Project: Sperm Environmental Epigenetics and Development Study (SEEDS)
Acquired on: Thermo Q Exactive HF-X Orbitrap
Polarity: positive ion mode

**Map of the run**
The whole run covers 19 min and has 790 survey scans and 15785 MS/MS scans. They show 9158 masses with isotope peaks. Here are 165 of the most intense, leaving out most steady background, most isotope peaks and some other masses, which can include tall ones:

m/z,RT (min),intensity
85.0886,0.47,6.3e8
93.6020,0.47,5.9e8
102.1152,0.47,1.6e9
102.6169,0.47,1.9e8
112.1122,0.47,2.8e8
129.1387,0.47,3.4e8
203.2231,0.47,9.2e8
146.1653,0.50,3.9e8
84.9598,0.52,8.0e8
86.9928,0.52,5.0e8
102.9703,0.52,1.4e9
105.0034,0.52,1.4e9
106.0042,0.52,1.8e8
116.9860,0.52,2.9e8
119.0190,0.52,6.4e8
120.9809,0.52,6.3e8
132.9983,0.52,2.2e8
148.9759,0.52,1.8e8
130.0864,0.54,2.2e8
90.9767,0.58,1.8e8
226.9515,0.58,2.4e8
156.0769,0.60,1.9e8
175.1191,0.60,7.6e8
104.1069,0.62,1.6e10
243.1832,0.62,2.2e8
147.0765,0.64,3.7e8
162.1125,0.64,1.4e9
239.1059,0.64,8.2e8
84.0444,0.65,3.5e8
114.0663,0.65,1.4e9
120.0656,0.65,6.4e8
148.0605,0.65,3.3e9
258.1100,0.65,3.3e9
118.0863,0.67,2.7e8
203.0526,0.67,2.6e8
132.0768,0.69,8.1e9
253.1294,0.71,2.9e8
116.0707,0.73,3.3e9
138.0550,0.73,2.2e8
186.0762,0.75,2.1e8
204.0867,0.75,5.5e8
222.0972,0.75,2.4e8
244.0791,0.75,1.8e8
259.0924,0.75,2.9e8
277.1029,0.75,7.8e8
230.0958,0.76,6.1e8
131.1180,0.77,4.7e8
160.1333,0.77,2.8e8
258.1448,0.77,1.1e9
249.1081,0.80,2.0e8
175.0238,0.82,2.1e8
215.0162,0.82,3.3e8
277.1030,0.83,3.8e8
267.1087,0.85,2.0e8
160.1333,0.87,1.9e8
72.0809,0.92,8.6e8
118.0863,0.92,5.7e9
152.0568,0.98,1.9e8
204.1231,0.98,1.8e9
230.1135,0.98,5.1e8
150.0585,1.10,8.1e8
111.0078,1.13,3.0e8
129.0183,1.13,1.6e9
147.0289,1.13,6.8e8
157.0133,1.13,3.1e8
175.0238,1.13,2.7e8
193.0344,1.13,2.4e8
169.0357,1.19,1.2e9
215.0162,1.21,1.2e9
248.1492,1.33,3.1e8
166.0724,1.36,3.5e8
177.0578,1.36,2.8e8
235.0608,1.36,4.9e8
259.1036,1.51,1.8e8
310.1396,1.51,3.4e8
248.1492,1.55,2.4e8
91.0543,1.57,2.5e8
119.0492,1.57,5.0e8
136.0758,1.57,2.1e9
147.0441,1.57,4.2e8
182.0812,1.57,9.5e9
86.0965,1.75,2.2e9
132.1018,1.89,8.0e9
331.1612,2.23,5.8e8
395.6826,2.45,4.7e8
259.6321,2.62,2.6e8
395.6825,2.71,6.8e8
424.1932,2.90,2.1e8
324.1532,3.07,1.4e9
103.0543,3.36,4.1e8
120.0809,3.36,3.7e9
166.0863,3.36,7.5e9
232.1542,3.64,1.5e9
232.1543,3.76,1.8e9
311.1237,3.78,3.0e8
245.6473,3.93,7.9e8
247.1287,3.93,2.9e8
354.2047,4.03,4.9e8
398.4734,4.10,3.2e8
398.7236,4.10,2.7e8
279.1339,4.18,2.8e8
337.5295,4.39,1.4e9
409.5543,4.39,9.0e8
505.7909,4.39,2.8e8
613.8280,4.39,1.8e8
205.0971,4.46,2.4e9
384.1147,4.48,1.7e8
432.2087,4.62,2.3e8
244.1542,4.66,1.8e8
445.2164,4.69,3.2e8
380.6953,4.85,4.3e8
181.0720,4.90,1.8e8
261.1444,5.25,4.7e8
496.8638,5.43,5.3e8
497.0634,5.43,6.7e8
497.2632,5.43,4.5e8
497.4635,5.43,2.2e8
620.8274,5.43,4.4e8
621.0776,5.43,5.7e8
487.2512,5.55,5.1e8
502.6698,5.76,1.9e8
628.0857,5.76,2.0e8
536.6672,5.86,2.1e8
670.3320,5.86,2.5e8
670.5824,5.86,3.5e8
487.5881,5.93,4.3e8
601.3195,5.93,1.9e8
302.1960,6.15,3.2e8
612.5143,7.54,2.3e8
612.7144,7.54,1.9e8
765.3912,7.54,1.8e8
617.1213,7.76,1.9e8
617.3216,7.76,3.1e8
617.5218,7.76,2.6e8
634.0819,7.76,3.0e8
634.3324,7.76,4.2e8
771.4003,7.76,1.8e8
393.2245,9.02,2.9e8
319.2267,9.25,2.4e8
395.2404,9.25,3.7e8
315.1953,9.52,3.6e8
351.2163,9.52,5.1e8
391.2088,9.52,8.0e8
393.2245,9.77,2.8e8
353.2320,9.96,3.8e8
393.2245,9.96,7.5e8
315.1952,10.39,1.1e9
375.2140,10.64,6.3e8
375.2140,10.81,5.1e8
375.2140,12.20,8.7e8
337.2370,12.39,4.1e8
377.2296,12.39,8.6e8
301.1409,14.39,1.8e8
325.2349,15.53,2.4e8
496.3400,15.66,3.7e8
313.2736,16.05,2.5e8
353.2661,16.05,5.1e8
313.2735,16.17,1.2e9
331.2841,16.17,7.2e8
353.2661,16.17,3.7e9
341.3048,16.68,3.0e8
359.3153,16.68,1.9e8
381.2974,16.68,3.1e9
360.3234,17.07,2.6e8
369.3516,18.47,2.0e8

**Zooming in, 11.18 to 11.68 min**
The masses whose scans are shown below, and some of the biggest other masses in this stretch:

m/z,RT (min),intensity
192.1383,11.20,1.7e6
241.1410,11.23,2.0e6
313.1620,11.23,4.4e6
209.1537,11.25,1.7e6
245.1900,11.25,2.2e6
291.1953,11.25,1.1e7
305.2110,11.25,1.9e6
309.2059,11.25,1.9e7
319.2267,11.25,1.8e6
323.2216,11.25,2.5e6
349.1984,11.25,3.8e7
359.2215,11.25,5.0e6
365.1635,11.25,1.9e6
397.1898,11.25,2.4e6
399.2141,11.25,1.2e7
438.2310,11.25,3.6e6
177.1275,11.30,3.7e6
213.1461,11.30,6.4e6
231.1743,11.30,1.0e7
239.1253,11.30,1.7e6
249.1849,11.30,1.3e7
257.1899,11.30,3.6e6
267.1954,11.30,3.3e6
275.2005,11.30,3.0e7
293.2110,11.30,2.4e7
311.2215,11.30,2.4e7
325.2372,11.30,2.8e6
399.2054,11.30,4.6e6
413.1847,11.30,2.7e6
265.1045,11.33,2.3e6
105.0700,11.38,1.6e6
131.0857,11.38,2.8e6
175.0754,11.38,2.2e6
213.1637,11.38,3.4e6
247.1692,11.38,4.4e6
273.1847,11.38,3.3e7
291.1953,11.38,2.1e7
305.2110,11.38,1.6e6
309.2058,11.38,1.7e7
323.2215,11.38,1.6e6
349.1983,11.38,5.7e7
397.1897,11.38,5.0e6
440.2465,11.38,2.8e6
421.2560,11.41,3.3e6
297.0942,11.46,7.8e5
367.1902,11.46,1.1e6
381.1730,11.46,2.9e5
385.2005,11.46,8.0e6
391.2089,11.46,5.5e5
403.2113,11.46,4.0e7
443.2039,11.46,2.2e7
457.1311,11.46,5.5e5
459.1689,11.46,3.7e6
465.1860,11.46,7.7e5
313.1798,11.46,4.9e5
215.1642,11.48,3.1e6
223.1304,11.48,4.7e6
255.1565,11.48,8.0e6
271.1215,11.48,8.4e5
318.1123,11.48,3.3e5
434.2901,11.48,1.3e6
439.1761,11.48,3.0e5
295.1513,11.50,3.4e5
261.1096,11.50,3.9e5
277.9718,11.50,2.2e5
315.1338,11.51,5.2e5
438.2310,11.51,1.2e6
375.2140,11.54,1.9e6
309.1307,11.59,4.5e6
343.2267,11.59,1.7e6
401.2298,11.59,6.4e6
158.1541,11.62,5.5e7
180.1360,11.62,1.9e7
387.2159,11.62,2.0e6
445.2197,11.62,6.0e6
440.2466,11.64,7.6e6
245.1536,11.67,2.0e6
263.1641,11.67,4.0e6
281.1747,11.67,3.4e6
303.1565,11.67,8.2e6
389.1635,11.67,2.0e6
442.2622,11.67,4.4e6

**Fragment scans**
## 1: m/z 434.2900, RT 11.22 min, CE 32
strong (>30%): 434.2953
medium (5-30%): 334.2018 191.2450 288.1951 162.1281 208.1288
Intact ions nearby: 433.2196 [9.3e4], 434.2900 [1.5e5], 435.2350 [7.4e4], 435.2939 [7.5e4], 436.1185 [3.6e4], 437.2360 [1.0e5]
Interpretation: Tentative formulas, best first: C25H40NO5+, score 0.81. Assuming C25H40NO5+: fragments: 334.2018 C19H28NO4+, 288.1951 C18H26NO2+, 162.1281 C11H16N+.

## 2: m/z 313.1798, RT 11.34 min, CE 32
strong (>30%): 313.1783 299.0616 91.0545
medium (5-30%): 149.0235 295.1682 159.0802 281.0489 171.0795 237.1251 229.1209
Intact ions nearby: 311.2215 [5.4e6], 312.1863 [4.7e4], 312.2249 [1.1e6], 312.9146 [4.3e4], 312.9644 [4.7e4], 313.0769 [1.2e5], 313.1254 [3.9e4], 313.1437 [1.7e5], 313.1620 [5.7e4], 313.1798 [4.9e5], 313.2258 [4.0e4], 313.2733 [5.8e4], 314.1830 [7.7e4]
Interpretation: Low-mass fragments fit 91.0545 C7H7+. Commonly read as 91.0545 (benzyl or tropylium), though other structures fit. The spectrum may be mixed.

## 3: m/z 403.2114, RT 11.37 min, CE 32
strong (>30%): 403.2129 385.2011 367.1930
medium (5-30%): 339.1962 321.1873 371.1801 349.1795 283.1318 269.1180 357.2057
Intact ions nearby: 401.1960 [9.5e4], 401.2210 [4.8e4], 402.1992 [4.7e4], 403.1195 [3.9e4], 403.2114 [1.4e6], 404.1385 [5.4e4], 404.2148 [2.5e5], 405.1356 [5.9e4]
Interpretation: The ion is C23H31O6+.
Assigned peaks: 269.1180 = C17H17O3+; 339.1962 = C22H27O3+; 349.1795 = C23H25O3+; 357.2057 = C22H29O4+; 385.2011 = C23H29O5+; 403.2129 = C23H31O6+ precursor

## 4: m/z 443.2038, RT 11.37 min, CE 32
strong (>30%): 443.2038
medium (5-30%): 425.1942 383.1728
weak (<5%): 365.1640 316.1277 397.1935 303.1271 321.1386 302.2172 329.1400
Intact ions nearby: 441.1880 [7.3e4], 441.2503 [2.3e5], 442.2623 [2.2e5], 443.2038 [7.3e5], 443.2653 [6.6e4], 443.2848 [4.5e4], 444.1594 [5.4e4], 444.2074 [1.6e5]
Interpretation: The ion is C23H32NaO7+. This scan alone may not settle the call.
Assigned peaks: 316.1277 = C16H21NaO5+•; 425.1942 = C23H30NaO6+; 443.2038 = C23H32NaO7+ precursor

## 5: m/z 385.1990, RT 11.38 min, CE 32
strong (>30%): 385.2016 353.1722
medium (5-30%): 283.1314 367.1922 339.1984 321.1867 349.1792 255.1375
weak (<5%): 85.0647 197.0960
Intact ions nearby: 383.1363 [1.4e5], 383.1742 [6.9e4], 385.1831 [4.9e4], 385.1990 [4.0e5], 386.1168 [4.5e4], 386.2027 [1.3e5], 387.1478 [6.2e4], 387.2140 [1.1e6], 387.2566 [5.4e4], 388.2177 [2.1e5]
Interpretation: Appears at about the same time as scan 3, and together they fit one molecule, C23H30O6, as [M+H]+ there and [M+H-H2O]+ here. That would make the ion C23H29O5+.

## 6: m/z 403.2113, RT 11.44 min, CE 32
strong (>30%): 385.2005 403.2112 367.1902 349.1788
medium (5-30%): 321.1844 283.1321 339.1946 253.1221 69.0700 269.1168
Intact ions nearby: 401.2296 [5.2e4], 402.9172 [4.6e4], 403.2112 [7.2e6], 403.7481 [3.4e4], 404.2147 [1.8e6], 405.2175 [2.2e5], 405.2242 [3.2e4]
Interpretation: The ion is C23H31O6+.
Assigned peaks: 69.0700 = C5H9+; 253.1221 = C17H17O2+; 269.1168 = C17H17O3+; 283.1321 = C18H19O3+; 321.1844 = C22H25O2+; 339.1946 = C22H27O3+; 349.1788 = C23H25O3+; 367.1902 = C23H27O4+; 385.2005 = C23H29O5+; 403.2112 = C23H31O6+ precursor

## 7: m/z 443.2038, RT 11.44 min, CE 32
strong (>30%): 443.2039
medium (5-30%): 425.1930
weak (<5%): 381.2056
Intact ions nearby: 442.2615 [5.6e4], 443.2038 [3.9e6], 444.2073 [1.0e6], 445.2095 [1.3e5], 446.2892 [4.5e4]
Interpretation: The ion is C23H32NaO7+.
Assigned peaks: 425.1930 = C23H30NaO6+; 443.2039 = C23H32NaO7+ precursor

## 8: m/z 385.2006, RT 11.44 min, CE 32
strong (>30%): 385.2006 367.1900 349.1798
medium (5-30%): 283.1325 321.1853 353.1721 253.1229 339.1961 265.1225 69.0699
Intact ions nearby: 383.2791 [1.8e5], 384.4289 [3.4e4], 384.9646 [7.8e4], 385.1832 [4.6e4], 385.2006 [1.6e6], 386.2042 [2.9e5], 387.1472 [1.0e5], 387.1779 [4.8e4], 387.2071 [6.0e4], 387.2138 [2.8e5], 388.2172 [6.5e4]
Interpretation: Appears at about the same time as scan 3, and the two masses fit one molecule, C23H30O6, as [M+H]+ there and [M+H-H2O]+ here. That would make the ion C23H29O5+.
Assigned peaks: 69.0699 = C5H9+; 253.1229 = C17H17O2+; 265.1225 = C18H17O2+; 283.1325 = C18H19O3+; 321.1853 = C22H25O2+; 339.1961 = C22H27O3+; 349.1798 = C23H25O3+; 367.1900 = C23H27O4+; 385.2006 = C23H29O5+ precursor

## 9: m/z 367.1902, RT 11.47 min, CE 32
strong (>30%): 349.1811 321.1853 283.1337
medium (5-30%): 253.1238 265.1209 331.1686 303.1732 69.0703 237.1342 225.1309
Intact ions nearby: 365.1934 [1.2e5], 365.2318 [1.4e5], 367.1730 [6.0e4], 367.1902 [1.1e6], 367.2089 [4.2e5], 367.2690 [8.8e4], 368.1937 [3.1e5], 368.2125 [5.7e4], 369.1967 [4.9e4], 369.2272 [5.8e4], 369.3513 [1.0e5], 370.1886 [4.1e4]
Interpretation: Appears at about the same time as scan 3, and the two masses fit one molecule, C23H30O6, as [M+H]+ there and [M+H-2H2O]+ here. From this scan alone: Losses from the precursor: H2O to 349.1811, 2 H2O to 331.1686, CH2O2 to 321.1853, CH2O2 + H2O to 303.1732. Low-mass fragments fit 69.0703 C5H9+.

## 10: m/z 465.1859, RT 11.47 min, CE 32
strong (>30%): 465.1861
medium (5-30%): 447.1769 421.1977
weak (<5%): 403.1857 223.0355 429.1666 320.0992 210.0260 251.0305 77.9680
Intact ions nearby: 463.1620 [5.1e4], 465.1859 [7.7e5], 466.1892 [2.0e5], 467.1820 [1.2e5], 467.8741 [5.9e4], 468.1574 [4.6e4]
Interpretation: Losses from the precursor: H2O to 447.1769.

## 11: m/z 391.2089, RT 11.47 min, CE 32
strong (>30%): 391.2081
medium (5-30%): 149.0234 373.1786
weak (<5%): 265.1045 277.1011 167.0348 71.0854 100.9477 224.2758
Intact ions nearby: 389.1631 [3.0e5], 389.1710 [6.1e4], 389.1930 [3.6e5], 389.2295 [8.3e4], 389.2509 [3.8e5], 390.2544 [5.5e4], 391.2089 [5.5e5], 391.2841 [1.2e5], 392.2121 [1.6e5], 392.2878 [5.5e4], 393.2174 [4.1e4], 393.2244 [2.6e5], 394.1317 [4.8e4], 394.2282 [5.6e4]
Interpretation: Ion C20H32NaO6+, likely [M+Na]+ of C20H32O6; structure open.
Assigned peaks: 71.0854 = C5H11+; 149.0234 = C8H5O3+; 167.0348 = C8H7O4+; 265.1045 = C12H18NaO5+; 391.2081 = C20H32NaO6+ precursor
Structure candidates for C20H32O6 [M+Na]+, most likely first: Rhomotoxin, CC1(O)CC23CC(O)C4(O)C(C5OC5C4(C)C)C(C)(O)C2CCC1C3O, p=45%; something else, p=55%

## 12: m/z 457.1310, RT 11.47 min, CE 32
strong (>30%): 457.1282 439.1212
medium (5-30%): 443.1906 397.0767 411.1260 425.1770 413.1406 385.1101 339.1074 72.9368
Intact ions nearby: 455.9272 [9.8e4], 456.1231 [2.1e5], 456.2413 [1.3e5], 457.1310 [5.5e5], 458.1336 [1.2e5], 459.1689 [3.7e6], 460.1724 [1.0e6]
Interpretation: Losses from the precursor: H2O to 439.1212, CO2 to 413.1406, CH2O2 to 411.1260.

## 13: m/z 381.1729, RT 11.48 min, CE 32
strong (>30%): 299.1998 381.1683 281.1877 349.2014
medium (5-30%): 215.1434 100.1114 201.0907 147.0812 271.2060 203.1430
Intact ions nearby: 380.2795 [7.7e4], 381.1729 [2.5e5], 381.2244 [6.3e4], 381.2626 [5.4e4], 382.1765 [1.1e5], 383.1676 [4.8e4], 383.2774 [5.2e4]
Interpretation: No confident match or formula.

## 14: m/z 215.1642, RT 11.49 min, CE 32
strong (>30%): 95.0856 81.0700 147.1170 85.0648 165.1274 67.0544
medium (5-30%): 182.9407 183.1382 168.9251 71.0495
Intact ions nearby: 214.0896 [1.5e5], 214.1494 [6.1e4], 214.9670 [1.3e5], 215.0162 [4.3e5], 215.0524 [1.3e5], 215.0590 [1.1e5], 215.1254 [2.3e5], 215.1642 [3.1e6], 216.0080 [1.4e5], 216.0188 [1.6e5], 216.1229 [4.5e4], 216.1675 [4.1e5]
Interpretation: Ion C12H23O3+, likely [M+H]+ of C12H22O3; structure open.
Assigned peaks: 67.0544 = C5H7+; 71.0495 = C4H7O+; 81.0700 = C6H9+; 85.0648 = C5H9O+; 95.0856 = C7H11+; 147.1170 = C11H15+; 165.1274 = C11H17O+; 183.1382 = C11H19O2+

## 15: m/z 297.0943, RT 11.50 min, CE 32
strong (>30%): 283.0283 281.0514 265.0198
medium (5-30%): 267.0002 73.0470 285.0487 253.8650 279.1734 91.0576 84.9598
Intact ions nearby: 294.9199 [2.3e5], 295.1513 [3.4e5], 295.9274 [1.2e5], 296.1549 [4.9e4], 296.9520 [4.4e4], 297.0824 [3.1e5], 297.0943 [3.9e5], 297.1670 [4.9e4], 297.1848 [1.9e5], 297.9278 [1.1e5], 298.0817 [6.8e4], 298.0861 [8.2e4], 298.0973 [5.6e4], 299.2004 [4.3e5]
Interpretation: Not annotated. The spectrum may be mixed.

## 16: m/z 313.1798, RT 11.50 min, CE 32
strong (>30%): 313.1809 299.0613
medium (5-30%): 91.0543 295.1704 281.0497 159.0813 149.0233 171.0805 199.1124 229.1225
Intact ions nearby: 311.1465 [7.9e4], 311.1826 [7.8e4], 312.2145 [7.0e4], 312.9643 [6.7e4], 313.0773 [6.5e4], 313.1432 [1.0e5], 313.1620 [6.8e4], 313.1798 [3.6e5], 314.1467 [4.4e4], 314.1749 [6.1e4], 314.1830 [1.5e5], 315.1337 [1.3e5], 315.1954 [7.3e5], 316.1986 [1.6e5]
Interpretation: Losses from the precursor: H2O to 295.1704. Low-mass fragments fit 91.0543 C7H7+. Commonly read as 91.0543 (benzyl or tropylium), though other structures fit.

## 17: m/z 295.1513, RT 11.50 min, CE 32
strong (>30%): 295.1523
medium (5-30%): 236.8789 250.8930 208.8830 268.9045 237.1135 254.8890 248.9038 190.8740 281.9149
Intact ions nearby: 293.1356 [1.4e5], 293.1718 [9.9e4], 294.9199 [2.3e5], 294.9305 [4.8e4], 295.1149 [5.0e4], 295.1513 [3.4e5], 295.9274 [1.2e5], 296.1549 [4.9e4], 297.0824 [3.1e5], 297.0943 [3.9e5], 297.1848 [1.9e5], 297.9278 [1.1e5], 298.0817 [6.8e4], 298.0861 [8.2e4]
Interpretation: Reads as inorganic or metal-containing ion.

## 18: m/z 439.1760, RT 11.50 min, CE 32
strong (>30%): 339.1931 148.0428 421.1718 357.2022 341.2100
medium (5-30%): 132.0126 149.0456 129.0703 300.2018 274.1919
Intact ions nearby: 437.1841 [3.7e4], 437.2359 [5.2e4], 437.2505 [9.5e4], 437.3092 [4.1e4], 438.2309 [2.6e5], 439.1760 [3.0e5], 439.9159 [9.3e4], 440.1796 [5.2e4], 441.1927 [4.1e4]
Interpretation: Low-mass fragments fit 129.0703 C10H9+.

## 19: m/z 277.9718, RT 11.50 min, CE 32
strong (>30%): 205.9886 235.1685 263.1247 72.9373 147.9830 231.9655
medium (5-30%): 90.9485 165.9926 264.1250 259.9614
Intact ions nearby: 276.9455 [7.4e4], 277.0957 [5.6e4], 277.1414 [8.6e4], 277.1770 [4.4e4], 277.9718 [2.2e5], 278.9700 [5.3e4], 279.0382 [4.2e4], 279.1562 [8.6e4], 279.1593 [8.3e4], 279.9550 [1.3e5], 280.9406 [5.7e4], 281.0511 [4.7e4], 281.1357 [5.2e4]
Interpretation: Reads as inorganic or metal-containing ion.

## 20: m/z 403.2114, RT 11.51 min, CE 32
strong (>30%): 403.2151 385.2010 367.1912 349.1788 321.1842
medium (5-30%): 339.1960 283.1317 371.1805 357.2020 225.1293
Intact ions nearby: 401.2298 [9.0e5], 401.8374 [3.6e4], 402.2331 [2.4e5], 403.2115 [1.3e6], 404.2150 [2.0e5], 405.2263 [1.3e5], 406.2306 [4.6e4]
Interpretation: Losses from the precursor: H2O to 385.2010, 2 H2O to 367.1912, 3 H2O to 349.1788, CH2O2 + H2O to 339.1960.

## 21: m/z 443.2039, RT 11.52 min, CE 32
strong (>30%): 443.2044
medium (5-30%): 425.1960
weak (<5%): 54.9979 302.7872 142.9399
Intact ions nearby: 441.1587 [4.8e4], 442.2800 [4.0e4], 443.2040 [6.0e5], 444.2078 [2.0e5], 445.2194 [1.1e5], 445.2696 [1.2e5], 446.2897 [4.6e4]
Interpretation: The ion is C23H32NaO7+. This scan alone may not settle the call.

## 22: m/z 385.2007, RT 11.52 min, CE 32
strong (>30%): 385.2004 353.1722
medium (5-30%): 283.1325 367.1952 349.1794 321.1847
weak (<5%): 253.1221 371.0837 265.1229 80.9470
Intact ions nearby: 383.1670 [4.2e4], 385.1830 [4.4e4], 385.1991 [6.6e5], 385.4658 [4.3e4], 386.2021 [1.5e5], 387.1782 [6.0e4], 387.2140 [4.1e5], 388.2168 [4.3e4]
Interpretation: Elutes with scan 3, and the two masses fit one molecule, C23H30O6, as [M+H]+ there and [M+H-H2O]+ here. From this scan alone: Ion C21H30NaO5+, likely [M+Na]+ of C21H30O5; structure open.
Assigned peaks: 283.1325 = C18H19O3+; 353.1722 = C20H26NaO4+; 385.2004 = C21H30NaO5+ precursor

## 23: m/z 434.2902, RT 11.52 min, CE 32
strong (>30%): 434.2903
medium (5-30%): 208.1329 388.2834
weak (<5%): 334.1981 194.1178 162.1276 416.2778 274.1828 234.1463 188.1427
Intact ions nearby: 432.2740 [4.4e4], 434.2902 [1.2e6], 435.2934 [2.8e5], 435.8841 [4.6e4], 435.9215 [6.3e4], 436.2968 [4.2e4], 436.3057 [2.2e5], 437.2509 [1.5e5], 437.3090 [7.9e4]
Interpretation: The ion is C25H40NO5+.
Assigned peaks: 162.1276 = C11H16N+; 188.1427 = C13H18N+; 194.1178 = C11H16NO2+; 208.1329 = C12H18NO2+; 434.2903 = C25H40NO5+ precursor

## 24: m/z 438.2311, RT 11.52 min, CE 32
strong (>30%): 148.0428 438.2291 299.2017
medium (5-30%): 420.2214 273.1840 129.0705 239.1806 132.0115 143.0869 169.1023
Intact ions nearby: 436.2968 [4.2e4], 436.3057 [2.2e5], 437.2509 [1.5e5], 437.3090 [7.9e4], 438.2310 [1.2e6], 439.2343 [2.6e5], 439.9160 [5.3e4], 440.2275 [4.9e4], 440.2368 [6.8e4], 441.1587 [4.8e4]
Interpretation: Ion C23H36NO5S+, likely [M+H]+ of C23H35NO5S; structure open.
Assigned peaks: 129.0705 = C10H9+; 132.0115 = C4H6NO2S+; 148.0428 = C5H10NO2S+; 299.2017 = C20H27O2+; 420.2214 = C23H34NO4S+; 438.2291 = C23H36NO5S+ precursor

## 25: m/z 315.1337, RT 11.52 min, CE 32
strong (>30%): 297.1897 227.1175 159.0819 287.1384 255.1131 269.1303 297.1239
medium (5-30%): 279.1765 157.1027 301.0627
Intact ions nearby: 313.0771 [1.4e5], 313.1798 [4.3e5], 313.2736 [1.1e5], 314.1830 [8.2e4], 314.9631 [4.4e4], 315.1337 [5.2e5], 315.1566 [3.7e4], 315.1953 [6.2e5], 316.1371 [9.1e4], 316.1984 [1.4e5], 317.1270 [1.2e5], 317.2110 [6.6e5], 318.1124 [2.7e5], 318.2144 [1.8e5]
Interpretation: Best ion formula, uncertain: C17H19N2O4+. This scan alone may not settle the call. The spectrum may be mixed.

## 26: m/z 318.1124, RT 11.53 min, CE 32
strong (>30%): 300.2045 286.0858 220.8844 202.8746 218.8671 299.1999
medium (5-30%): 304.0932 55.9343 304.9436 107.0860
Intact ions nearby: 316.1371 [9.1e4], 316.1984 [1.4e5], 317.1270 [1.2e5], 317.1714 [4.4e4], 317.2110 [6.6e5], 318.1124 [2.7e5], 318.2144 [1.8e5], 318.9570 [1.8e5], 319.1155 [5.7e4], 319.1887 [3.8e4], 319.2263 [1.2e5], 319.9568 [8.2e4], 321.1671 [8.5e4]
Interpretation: Losses from the precursor: CH4O to 286.0858. Low-mass fragments fit 107.0860 C8H11+.

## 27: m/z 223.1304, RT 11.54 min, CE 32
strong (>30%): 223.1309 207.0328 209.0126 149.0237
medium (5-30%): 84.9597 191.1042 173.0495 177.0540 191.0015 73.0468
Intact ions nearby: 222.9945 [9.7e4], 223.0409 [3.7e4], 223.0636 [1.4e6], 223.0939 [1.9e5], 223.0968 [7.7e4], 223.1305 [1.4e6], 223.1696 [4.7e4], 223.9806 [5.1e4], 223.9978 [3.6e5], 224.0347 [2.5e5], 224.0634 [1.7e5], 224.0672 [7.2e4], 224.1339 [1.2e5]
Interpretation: Reads as siloxane background ion. The spectrum may be mixed.

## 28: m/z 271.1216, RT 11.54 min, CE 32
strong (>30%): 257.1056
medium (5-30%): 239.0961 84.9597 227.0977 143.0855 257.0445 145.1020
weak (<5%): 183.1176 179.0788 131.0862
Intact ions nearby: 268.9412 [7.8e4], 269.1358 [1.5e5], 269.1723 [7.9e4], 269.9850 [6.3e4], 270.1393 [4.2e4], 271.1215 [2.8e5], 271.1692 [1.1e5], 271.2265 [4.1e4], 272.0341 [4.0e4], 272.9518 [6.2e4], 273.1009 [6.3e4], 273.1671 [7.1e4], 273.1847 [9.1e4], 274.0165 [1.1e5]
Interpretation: Reads as metal adduct ion.

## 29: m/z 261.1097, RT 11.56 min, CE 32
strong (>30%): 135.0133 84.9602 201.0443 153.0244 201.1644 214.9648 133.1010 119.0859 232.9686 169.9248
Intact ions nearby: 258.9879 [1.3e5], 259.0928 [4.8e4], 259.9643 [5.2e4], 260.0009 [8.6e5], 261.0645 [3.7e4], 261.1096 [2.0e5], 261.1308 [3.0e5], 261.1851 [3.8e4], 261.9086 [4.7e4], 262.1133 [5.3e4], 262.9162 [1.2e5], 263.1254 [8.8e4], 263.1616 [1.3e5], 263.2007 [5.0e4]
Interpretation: Best ion formula, uncertain: C13H18NaO4+. The call may need more than this one scan. The spectrum may be mixed.

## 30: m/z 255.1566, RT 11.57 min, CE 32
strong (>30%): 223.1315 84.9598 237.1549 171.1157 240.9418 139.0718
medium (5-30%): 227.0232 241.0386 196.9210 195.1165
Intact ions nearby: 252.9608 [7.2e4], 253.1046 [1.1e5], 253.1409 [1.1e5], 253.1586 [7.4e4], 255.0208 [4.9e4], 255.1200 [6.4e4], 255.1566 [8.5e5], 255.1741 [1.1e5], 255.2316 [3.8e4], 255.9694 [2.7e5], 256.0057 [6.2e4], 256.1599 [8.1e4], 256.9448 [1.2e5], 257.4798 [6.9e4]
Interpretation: Losses from the precursor: CH4O to 223.1315.

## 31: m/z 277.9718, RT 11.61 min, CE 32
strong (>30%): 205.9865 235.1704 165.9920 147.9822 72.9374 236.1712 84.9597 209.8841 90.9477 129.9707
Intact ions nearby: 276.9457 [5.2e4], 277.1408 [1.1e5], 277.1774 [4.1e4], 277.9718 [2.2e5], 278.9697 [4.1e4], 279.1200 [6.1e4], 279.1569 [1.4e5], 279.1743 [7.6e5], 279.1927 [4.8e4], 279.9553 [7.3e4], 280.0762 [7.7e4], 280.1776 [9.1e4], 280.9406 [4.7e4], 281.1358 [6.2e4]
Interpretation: Reads as inorganic or metal-containing ion.

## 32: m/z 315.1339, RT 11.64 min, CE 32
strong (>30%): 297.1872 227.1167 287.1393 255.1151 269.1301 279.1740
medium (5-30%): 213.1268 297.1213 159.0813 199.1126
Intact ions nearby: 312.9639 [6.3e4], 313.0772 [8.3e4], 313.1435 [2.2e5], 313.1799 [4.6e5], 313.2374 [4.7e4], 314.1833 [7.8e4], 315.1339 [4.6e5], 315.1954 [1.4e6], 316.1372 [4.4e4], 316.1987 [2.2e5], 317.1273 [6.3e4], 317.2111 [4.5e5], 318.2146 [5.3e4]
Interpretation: Best ion formula, uncertain: C17H19N2O4+. This scan alone may not settle the call. The spectrum may be mixed.

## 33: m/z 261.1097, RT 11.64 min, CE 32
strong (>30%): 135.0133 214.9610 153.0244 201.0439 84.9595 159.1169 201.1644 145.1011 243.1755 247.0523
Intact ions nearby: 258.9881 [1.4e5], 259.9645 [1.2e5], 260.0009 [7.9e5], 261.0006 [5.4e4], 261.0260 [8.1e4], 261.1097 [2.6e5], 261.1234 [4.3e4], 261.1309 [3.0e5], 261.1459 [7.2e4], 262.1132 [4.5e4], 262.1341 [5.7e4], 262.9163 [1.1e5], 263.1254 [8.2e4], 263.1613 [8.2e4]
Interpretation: Best ion formula, uncertain: C13H18NaO4+. The call may need more than this one scan. The spectrum may be mixed.

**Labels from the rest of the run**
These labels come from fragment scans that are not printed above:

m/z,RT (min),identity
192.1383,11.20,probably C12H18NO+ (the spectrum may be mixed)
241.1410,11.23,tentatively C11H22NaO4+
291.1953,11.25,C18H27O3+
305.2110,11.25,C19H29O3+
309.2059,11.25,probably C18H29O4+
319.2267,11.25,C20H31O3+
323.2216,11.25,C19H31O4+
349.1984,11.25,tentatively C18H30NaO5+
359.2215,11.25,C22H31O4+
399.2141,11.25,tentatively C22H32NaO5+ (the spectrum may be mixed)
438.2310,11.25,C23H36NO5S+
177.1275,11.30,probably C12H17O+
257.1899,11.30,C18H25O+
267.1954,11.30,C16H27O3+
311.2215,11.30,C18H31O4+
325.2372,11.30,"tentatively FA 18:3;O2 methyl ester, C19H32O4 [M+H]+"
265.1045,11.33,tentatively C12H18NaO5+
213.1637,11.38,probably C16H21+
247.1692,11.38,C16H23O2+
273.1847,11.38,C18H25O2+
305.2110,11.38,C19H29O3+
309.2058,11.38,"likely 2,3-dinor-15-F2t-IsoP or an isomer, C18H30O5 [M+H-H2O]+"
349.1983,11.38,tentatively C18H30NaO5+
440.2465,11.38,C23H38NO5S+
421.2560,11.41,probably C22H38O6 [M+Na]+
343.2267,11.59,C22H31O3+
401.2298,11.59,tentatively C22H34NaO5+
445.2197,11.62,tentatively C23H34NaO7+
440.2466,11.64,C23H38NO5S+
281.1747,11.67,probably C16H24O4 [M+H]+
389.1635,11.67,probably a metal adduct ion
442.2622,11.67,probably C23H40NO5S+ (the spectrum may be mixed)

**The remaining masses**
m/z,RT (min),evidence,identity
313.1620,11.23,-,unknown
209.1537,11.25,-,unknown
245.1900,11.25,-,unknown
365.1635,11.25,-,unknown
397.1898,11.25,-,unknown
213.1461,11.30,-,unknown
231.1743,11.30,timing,probably [M+H-2H2O]+ of the molecule that gives 267.1954 (C16H26O3)
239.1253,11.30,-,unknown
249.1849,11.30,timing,probably [M+H-H2O]+ of the molecule that gives 267.1954 (C16H26O3)
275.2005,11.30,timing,probably [M+H-2H2O]+ of the molecule that gives 311.2215 (C18H30O4)
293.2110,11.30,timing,probably [M+H-H2O]+ of the molecule that gives 311.2215 (C18H30O4)
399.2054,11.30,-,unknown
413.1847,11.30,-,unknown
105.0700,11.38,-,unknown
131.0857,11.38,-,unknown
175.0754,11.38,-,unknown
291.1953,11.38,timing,"probably [M+H-2H2O]+ of the molecule that gives 309.2058 (likely 2,3-dinor-15-F2t-IsoP or an isomer)"
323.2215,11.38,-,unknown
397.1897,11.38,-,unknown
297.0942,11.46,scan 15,unknown
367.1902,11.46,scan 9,unknown
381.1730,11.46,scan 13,unknown
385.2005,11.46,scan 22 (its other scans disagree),probably C21H30O5 [M+Na]+
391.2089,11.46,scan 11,probably C20H32O6 [M+Na]+
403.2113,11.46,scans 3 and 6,C23H31O6+
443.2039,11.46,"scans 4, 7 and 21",probably C23H32NaO7+
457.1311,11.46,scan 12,unknown
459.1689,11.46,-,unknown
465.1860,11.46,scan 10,unknown
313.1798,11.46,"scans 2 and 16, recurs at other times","unknown (perhaps background, or a peak's tail)"
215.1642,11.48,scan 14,probably C12H22O3 [M+H]+
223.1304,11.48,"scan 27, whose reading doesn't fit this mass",unknown
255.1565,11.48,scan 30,unknown
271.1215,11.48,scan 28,probably a metal adduct ion
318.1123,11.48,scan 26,unknown
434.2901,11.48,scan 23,C25H40NO5+
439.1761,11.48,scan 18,unknown
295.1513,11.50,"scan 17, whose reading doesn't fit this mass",unknown
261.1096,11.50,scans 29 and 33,tentatively C13H18NaO4+ (the spectrum may be mixed)
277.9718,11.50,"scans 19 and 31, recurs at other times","probably an inorganic or metal-containing ion (perhaps background, or a peak's tail)"
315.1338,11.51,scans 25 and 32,tentatively C17H19N2O4+ (the spectrum may be mixed)
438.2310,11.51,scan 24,probably C23H35NO5S [M+H]+
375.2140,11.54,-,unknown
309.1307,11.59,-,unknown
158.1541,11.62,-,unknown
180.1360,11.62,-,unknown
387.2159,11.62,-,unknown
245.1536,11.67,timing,probably [M+H-2H2O]+ of the molecule that gives 281.1747 (C16H24O4)
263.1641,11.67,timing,probably [M+H-H2O]+ of the molecule that gives 281.1747 (C16H24O4)
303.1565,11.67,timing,probably [M+Na]+ of the molecule that gives 281.1747 (C16H24O4)

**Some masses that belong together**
- At 11.30 min, 3 masses probably come from one molecule, C18H30O4: 311.2215 [M+H]+, 293.2110 [M+H-H2O]+ and 275.2005 [M+H-2H2O]+.
- At 11.30 min, 3 masses probably come from one molecule, C16H26O3: 267.1954 [M+H]+, 249.1849 [M+H-H2O]+ and 231.1743 [M+H-2H2O]+.
- At 11.38 min, 2 masses probably come from one molecule, likely 2,3-dinor-15-F2t-IsoP or an isomer (C18H30O5): 309.2058 [M+H-H2O]+ and 291.1953 [M+H-2H2O]+.
- At 11.67 min, 4 masses probably come from one molecule, C16H24O4: 281.1747 [M+H]+, 303.1565 [M+Na]+, 263.1641 [M+H-H2O]+ and 245.1536 [M+H-2H2O]+.